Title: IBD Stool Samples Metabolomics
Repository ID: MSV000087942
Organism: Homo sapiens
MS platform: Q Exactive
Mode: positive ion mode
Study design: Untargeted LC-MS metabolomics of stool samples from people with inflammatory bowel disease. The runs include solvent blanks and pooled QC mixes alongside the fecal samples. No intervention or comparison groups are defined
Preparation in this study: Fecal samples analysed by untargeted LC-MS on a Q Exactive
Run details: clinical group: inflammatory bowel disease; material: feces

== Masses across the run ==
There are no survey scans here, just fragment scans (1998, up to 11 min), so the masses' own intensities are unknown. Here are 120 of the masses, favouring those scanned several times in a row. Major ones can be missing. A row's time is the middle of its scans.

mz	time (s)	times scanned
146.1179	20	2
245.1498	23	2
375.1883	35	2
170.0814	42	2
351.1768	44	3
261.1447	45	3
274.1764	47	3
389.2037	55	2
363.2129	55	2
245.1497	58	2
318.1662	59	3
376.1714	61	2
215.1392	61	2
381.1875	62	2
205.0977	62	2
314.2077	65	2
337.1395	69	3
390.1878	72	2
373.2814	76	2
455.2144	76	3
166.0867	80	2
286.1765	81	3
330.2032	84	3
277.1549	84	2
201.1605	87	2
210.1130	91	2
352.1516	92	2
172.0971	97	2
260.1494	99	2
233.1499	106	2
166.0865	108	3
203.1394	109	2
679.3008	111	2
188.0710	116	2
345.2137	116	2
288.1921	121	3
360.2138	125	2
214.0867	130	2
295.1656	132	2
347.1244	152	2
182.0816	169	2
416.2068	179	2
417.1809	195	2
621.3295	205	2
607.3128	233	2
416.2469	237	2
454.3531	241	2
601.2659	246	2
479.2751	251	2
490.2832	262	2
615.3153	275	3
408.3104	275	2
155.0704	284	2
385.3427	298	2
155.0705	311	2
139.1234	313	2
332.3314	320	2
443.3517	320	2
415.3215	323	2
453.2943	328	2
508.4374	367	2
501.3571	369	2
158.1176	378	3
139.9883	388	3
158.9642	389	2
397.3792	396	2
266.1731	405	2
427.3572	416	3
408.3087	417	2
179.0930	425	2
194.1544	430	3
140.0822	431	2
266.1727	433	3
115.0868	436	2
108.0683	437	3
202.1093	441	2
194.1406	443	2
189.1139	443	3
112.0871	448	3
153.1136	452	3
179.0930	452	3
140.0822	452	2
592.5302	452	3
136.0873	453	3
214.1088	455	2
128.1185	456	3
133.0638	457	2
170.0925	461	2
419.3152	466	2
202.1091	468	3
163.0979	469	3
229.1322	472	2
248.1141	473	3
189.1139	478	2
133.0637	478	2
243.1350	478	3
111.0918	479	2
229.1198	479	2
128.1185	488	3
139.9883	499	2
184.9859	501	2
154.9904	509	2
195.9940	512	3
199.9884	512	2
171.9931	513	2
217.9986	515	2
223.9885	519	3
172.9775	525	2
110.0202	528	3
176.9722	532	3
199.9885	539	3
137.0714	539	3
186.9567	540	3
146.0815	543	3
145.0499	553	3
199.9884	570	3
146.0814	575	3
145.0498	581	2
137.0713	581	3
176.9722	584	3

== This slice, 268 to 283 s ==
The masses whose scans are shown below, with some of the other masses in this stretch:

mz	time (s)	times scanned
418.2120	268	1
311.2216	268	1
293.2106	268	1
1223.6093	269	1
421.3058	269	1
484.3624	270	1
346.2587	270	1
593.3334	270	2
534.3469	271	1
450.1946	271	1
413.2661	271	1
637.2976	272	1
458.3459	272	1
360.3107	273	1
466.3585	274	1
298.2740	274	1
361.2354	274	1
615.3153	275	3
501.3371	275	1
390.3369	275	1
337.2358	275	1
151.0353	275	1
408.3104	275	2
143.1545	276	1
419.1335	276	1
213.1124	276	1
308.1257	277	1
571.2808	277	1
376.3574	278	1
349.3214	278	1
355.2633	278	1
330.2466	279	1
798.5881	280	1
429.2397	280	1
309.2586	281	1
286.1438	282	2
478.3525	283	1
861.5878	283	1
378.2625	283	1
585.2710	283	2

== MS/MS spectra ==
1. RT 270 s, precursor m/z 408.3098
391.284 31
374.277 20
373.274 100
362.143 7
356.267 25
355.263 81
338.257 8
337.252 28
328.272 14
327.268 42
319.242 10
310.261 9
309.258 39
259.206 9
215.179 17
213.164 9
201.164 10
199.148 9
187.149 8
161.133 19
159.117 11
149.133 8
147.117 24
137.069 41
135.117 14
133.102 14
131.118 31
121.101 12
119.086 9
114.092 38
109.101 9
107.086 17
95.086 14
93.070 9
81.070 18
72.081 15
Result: Composition C24H42NO4+; not identified further. Likely class: Steroids and steroid derivatives.
Peak assignments: 81.070 C6H9+; 93.070 C7H9+; 95.086 C7H11+; 107.086 C8H11+; 109.101 C8H13+; 119.086 C9H11+; 121.101 C9H13+; 133.102 C10H13+; 135.117 C10H15+; 147.117 C11H15+; 149.133 C11H17+; 159.117 C12H15+; 161.133 C12H17+; 187.149 C14H19+; 199.148 C15H19+; 201.164 C15H21+; 213.164 C16H21+; 215.179 C16H23+; 259.206 C18H27O+; 309.258 C23H33+; 319.242 C24H31+; 327.268 C23H35O+; 337.252 C24H33O+; 355.263 C24H35O2+; 373.274 C24H37O3+; 391.284 C24H39O4+

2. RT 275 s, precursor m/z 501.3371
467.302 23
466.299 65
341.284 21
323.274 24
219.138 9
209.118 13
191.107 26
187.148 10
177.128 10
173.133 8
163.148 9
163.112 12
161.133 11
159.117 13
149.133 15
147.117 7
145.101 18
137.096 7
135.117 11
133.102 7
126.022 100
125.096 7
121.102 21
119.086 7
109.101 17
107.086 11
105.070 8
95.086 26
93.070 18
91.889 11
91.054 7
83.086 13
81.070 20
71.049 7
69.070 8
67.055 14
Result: Tentative: Taurolithocholic acid (C26H45NO5S, [M+NH4]+), C12(C)CCC(O)CC1CCC1C2CCC2(C)C(C(C)CCC(=O)NCCS(=O)(=O)O)CCC12, or a close isomer. The isomer (((7b)-7-hydroxy-24-oxocholan-24-yl)amino)ethanesulfonic acid (CC(CCC(=O)NCCS(=O)(=O)O)C1CCC2C3C(O)CC4CCCCC4(C)C3CCC12C) fits about as well. Class: Lipids and lipid-like molecules / Steroids and steroid derivatives.
Peak assignments: 67.055 C5H7+; 81.070 C6H9+; 83.086 C6H11+; 93.070 C7H9+; 95.086 C7H11+; 105.070 C8H9+; 107.086 C8H11+; 109.101 C8H13+; 119.086 C9H11+; 121.102 C9H13+; 126.022 C2H8NO3S+; 133.102 C10H13+; 135.117 C10H15+; 145.101 C11H13+; 147.117 C11H15+; 149.133 C11H17+; 159.117 C12H15+; 161.133 C12H17+; 163.112 C11H15O+; 163.148 C12H19+; 173.133 C13H17+; 177.128 C12H17O+; 187.148 C14H19+; 323.274 C24H35+; 341.284 C24H37O+

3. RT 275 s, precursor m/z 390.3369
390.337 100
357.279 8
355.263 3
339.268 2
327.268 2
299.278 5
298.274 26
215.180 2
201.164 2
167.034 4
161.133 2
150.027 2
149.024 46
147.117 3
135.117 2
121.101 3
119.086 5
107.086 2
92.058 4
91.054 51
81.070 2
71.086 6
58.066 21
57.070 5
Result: Likely formula C25H44NO2 ([M]+, ion C25H44NO2+). Likely class: Benzene and substituted derivatives.
Candidates for C25H44NO2 [M]+, with the chance of each: C[N+](C)(CCCCCCCCCCCCCCCC(=O)O)Cc1ccccc1 (in silico), p=0.17; COC(=O)CCCCCCCCCCCCCC[N+](C)(C)Cc1ccccc1 (in silico), p=0.04; none of these, p=0.79
Peak assignments: 57.070 C4H9+; 58.066 C3H8N+; 71.086 C5H11+; 91.054 C7H7+; 119.086 C9H11+; 121.101 C9H13+; 135.117 C10H15+; 147.117 C11H15+; 161.133 C12H17+; 298.274 C18H36NO2+; 327.268 C23H35O+; 390.337 C25H44NO2+ (precursor)

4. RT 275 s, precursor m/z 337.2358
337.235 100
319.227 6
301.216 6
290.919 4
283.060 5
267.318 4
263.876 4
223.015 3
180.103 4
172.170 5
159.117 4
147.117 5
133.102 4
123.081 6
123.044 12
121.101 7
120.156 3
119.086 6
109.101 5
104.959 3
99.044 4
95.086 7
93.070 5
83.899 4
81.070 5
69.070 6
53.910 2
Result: Likely formula C18H34O4 ([M+Na]+, ion C18H34NaO4+). This ion alone may not settle the call.
Peak assignments: 69.070 C5H9+; 81.070 C6H9+; 93.070 C7H9+; 95.086 C7H11+; 99.044 C5H7O2+; 109.101 C8H13+; 119.086 C9H11+; 121.101 C9H13+; 123.044 C7H7O2+; 123.081 C8H11O+; 133.102 C10H13+; 147.117 C11H15+; 159.117 C12H15+; 337.235 C18H34NaO4+ (precursor)

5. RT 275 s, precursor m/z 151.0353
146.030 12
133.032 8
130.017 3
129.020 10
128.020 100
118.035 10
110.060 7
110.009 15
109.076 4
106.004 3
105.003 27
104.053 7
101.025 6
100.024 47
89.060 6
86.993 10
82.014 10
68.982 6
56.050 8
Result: Likely magnesium adduct ion: MgC5H7N2O2+.

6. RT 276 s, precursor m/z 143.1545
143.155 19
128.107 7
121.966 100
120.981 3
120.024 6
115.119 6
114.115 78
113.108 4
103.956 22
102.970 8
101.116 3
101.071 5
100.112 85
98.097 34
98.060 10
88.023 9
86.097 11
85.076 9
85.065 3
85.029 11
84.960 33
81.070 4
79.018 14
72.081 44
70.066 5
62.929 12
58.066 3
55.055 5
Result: Likely formula C8H18N2 ([M+H]+, ion C8H19N2+).
Peak assignments: 55.055 C4H7+; 70.066 C4H8N+; 72.081 C4H10N+; 85.076 C4H9N2+; 86.097 C5H12N+; 98.097 C6H12N+; 100.112 C6H14N+; 113.108 C6H13N2+; 143.155 C8H19N2+ (precursor)

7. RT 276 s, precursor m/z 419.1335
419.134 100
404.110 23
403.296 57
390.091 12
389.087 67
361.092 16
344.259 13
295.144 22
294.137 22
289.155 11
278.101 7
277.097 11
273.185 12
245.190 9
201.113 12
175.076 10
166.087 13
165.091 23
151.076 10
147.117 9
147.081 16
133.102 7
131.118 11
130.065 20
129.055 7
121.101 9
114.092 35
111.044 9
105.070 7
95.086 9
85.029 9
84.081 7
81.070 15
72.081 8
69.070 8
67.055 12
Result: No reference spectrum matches. No formula scored well. By mass alone: 151.076 C9H11O2+, 147.117 C11H15+, 133.102 C10H13+, 131.118 C6H15N2O+, 130.065 C9H8N+, 129.055 C6H9O3+, 121.101 C9H13+, 114.092 C6H12NO+, 111.044 C6H7O2+, 105.070 C8H9+, 95.086 C7H11+, 85.029 C4H5O2+, 84.081 C5H10N+, 81.070 C6H9+, 72.081 C4H10N+, 69.070 C5H9+, 67.055 C5H7+. Commonly read as 130.065 (indole methylene), though other structures fit.

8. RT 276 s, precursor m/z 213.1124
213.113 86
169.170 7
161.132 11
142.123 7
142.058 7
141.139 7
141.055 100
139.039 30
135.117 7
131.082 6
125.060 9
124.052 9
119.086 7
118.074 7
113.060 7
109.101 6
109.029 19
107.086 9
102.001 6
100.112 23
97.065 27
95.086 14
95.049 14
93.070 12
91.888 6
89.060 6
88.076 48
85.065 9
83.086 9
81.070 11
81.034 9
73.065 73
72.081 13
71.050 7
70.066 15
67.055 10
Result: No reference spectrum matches. No formula scored well. Losses from the precursor: C5H8O4 to 81.070, C6H10O4 to 67.055. By mass alone: 141.055 C7H9O3+, 139.039 C7H7O3+, 135.117 C10H15+, 125.060 C7H9O2+, 119.086 C9H11+, 113.060 C6H9O2+, 109.101 C8H13+, 109.029 C6H5O2+, 107.086 C8H11+, 97.065 C6H9O+, 95.086 C7H11+, 95.049 C6H7O+, 93.070 C7H9+, 89.060 C4H9O2+, 88.076 C4H10NO+, 85.065 C5H9O+, 83.086 C6H11+, 81.070 C6H9+, 81.034 C5H5O+, 73.065 C4H9O+, 72.081 C4H10N+, 71.050 C4H7O+, 70.066 C4H8N+, 67.055 C5H7+.

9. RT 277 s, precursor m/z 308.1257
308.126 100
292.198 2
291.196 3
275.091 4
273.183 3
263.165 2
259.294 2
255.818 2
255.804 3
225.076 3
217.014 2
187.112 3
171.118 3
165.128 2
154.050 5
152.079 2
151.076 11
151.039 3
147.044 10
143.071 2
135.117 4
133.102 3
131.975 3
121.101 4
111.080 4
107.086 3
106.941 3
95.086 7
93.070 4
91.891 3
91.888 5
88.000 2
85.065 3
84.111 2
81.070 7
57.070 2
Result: Best ion formula, uncertain: C17H19NNaO3+.
Peak assignments: 57.070 C4H9+; 81.070 C6H9+; 85.065 C5H9O+; 93.070 C7H9+; 95.086 C7H11+; 107.086 C8H11+; 111.080 C7H11O+; 121.101 C9H13+; 133.102 C10H13+; 135.117 C10H15+; 143.071 C7H11O3+; 147.044 C9H7O2+; 151.039 C8H7O3+; 151.076 C9H11O2+; 154.050 C7H8NO3+; 165.128 C11H17O+; 171.118 C13H15+; 187.112 C13H15O+; 225.076 C12H12NNaO2+•; 308.126 C17H19NNaO3+ (precursor)

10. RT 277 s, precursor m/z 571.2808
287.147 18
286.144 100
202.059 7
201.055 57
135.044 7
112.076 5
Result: Composition C34H39N2O6+; not identified further. Likely class: Benzodioxoles.
Peak assignments: 112.076 C6H10NO+; 135.044 C8H7O2+; 201.055 C12H9O3+; 286.144 C17H20NO3+

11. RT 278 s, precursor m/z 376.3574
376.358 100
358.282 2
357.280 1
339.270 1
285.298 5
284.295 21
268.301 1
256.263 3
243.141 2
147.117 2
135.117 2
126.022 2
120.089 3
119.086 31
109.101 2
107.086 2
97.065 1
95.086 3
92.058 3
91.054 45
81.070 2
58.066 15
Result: Likely formula C25H46NO ([M]+, ion C25H46NO+).
Candidates for C25H46NO [M]+, with the chance of each: C[N+](C)(CCCCCCCCCCCCCCCCO)Cc1ccccc1 (in silico), p=0.17; none of these, p=0.83
Peak assignments: 58.066 C3H8N+; 81.070 C6H9+; 91.054 C7H7+; 95.086 C7H11+; 119.086 C9H11+; 135.117 C10H15+; 147.117 C11H15+; 256.263 C16H34NO+; 284.295 C18H38NO+; 376.358 C25H46NO+ (precursor)

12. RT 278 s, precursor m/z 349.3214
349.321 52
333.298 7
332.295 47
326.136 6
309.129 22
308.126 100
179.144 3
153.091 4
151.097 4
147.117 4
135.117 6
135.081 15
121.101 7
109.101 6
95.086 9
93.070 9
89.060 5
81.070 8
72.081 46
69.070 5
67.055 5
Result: Best ion formula, uncertain: C22H41N2O+.

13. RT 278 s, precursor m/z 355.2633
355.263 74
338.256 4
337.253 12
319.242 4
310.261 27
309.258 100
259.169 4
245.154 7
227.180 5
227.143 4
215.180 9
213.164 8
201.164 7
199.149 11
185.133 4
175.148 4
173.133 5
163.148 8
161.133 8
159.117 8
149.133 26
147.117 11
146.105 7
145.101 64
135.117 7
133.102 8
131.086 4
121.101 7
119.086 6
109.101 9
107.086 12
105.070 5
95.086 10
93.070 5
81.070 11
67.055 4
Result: Composition C24H35O2+; not identified further. Likely class: Steroids and steroid derivatives.
Peak assignments: 81.070 C6H9+; 93.070 C7H9+; 95.086 C7H11+; 105.070 C8H9+; 107.086 C8H11+; 109.101 C8H13+; 119.086 C9H11+; 121.101 C9H13+; 131.086 C10H11+; 133.102 C10H13+; 135.117 C10H15+; 145.101 C11H13+; 147.117 C11H15+; 149.133 C11H17+; 159.117 C12H15+; 161.133 C12H17+; 163.148 C12H19+; 173.133 C13H17+; 185.133 C14H17+; 199.149 C15H19+; 201.164 C15H21+; 213.164 C16H21+; 215.180 C16H23+; 227.180 C17H23+; 245.154 C16H21O2+; 309.258 C23H33+; 319.242 C24H31+; 337.253 C24H33O+; 355.263 C24H35O2+ (precursor)

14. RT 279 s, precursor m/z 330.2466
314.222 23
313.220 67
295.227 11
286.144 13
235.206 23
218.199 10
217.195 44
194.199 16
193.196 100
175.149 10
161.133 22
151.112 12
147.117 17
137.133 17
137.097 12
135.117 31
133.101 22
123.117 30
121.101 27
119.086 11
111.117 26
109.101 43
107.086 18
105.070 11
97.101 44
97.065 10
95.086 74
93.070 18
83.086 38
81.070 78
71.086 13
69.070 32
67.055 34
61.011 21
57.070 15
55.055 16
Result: Formula only (level 4): C18H35NO2S, [M+H]+.
Peak assignments: 55.055 C4H7+; 57.070 C4H9+; 61.011 C2H5S+; 67.055 C5H7+; 69.070 C5H9+; 71.086 C5H11+; 81.070 C6H9+; 83.086 C6H11+; 93.070 C7H9+; 95.086 C7H11+; 97.065 C6H9O+; 97.101 C7H13+; 105.070 C8H9+; 107.086 C8H11+; 109.101 C8H13+; 111.117 C8H15+; 119.086 C9H11+; 121.101 C9H13+; 123.117 C9H15+; 133.101 C10H13+; 135.117 C10H15+; 137.097 C9H13O+; 137.133 C10H17+; 147.117 C11H15+; 151.112 C10H15O+; 161.133 C12H17+; 175.149 C13H19+; 193.196 C14H25+; 217.195 C16H25+; 235.206 C16H27O+; 313.220 C18H33O2S+

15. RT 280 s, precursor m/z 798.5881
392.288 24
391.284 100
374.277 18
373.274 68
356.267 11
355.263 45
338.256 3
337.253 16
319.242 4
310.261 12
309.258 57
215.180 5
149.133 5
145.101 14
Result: Composition C48H80NO8+; not identified further. This ion alone may not settle the call.
Peak assignments: 145.101 C11H13+; 149.133 C11H17+; 215.180 C16H23+; 309.258 C23H33+; 319.242 C24H31+; 337.253 C24H33O+; 355.263 C24H35O2+; 373.274 C24H37O3+; 391.284 C24H39O4+

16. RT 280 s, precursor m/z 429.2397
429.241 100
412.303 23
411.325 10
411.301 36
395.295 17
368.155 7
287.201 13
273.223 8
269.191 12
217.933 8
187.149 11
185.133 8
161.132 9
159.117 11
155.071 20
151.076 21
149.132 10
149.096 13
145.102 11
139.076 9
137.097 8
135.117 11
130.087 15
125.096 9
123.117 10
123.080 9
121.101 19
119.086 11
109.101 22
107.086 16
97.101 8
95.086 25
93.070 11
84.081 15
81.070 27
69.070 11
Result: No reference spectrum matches. No formula scored well. By mass alone: 161.132 C12H17+, 159.117 C12H15+, 155.071 C8H11O3+, 149.096 C10H13O+, 145.102 C11H13+, 139.076 C8H11O2+, 137.097 C9H13O+, 135.117 C10H15+, 130.087 C6H12NO2+, 125.096 C8H13O+, 123.117 C9H15+, 123.080 C8H11O+, 121.101 C9H13+, 119.086 C9H11+, 109.101 C8H13+, 107.086 C8H11+, 97.101 C7H13+, 95.086 C7H11+, 93.070 C7H9+, 84.081 C5H10N+, 81.070 C6H9+, 69.070 C5H9+. Commonly read as 84.081 (lysine or pipecolate immonium), though other structures fit.

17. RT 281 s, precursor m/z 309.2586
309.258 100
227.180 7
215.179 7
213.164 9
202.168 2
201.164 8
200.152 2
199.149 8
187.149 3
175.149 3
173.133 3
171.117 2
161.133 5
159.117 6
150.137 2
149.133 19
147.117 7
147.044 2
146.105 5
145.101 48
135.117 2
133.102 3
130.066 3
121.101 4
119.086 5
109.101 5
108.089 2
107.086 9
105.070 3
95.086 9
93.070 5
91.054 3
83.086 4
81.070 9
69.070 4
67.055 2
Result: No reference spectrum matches. Candidate ion formulas, none certain: C23H33+, score 0.73. Assuming C23H33+: peaks explained: 227.180 C17H23+, 215.179 C16H23+, 213.164 C16H21+, 201.164 C15H21+, 199.149 C15H19+, 187.149 C14H19+, 175.149 C13H19+, 173.133 C13H17+, 161.133 C12H17+, 159.117 C12H15+, 149.133 C11H17+, 147.117 C11H15+, 145.101 C11H13+, 135.117 C10H15+, 133.102 C10H13+, 121.101 C9H13+, 119.086 C9H11+, 109.101 C8H13+, 107.086 C8H11+, 105.070 C8H9+, 95.086 C7H11+, 93.070 C7H9+, 91.054 C7H7+, 83.086 C6H11+, 81.070 C6H9+, 69.070 C5H9+, 67.055 C5H7+.

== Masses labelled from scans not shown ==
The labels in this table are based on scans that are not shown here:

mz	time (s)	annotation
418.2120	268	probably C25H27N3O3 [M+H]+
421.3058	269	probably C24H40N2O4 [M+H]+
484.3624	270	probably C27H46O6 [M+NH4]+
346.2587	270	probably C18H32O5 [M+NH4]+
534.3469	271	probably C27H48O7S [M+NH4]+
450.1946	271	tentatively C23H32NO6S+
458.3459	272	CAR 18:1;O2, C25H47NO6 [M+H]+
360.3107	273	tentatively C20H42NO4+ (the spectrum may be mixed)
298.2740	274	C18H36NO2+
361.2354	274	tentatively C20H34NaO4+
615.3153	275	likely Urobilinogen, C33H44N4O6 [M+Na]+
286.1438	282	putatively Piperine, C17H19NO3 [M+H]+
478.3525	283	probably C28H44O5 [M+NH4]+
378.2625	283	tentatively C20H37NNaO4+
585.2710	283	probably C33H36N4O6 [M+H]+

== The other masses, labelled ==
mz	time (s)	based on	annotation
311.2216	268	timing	probably [M+H-H2O]+ of the molecule that gives 346.2587 (C18H32O5)
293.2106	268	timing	probably [M+H-2H2O]+ of the molecule that gives 346.2587 (C18H32O5)
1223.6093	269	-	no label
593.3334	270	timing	probably [M+H]+ of the molecule that gives 615.3153 (likely Urobilinogen)
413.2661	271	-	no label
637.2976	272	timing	probably [M+2Na-H]+ of the molecule that gives 615.3153 (likely Urobilinogen)
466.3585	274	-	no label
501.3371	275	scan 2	tentatively Taurolithocholic acid or an isomer, C26H45NO5S [M+NH4]+
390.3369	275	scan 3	probably C25H44NO2 [M]+
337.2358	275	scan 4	probably C18H34O4 [M+Na]+
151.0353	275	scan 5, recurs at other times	probably a magnesium adduct ion (perhaps background, or a peak's tail)
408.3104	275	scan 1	C24H42NO4+
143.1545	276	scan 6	probably C8H18N2 [M+H]+
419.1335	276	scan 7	no label
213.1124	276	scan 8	no label
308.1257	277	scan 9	tentatively C17H19NNaO3+
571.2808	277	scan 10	C34H39N2O6+
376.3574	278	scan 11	probably C25H46NO [M]+
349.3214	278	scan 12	tentatively C22H41N2O+
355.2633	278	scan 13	C24H35O2+
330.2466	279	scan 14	probably C18H35NO2S [M+H]+
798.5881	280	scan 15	probably C48H80NO8+
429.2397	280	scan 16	no label
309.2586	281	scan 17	no label
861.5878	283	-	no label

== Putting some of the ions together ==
- At 270 s, 3 masses probably come from one molecule, C18H32O5: 346.2587 [M+NH4]+, 311.2216 [M+H-H2O]+ and 293.2106 [M+H-2H2O]+.
- At 275 s, 3 masses probably come from one molecule, likely Urobilinogen (C33H44N4O6): 615.3153 [M+Na]+, 593.3334 [M+H]+ and 637.2976 [M+2Na-H]+.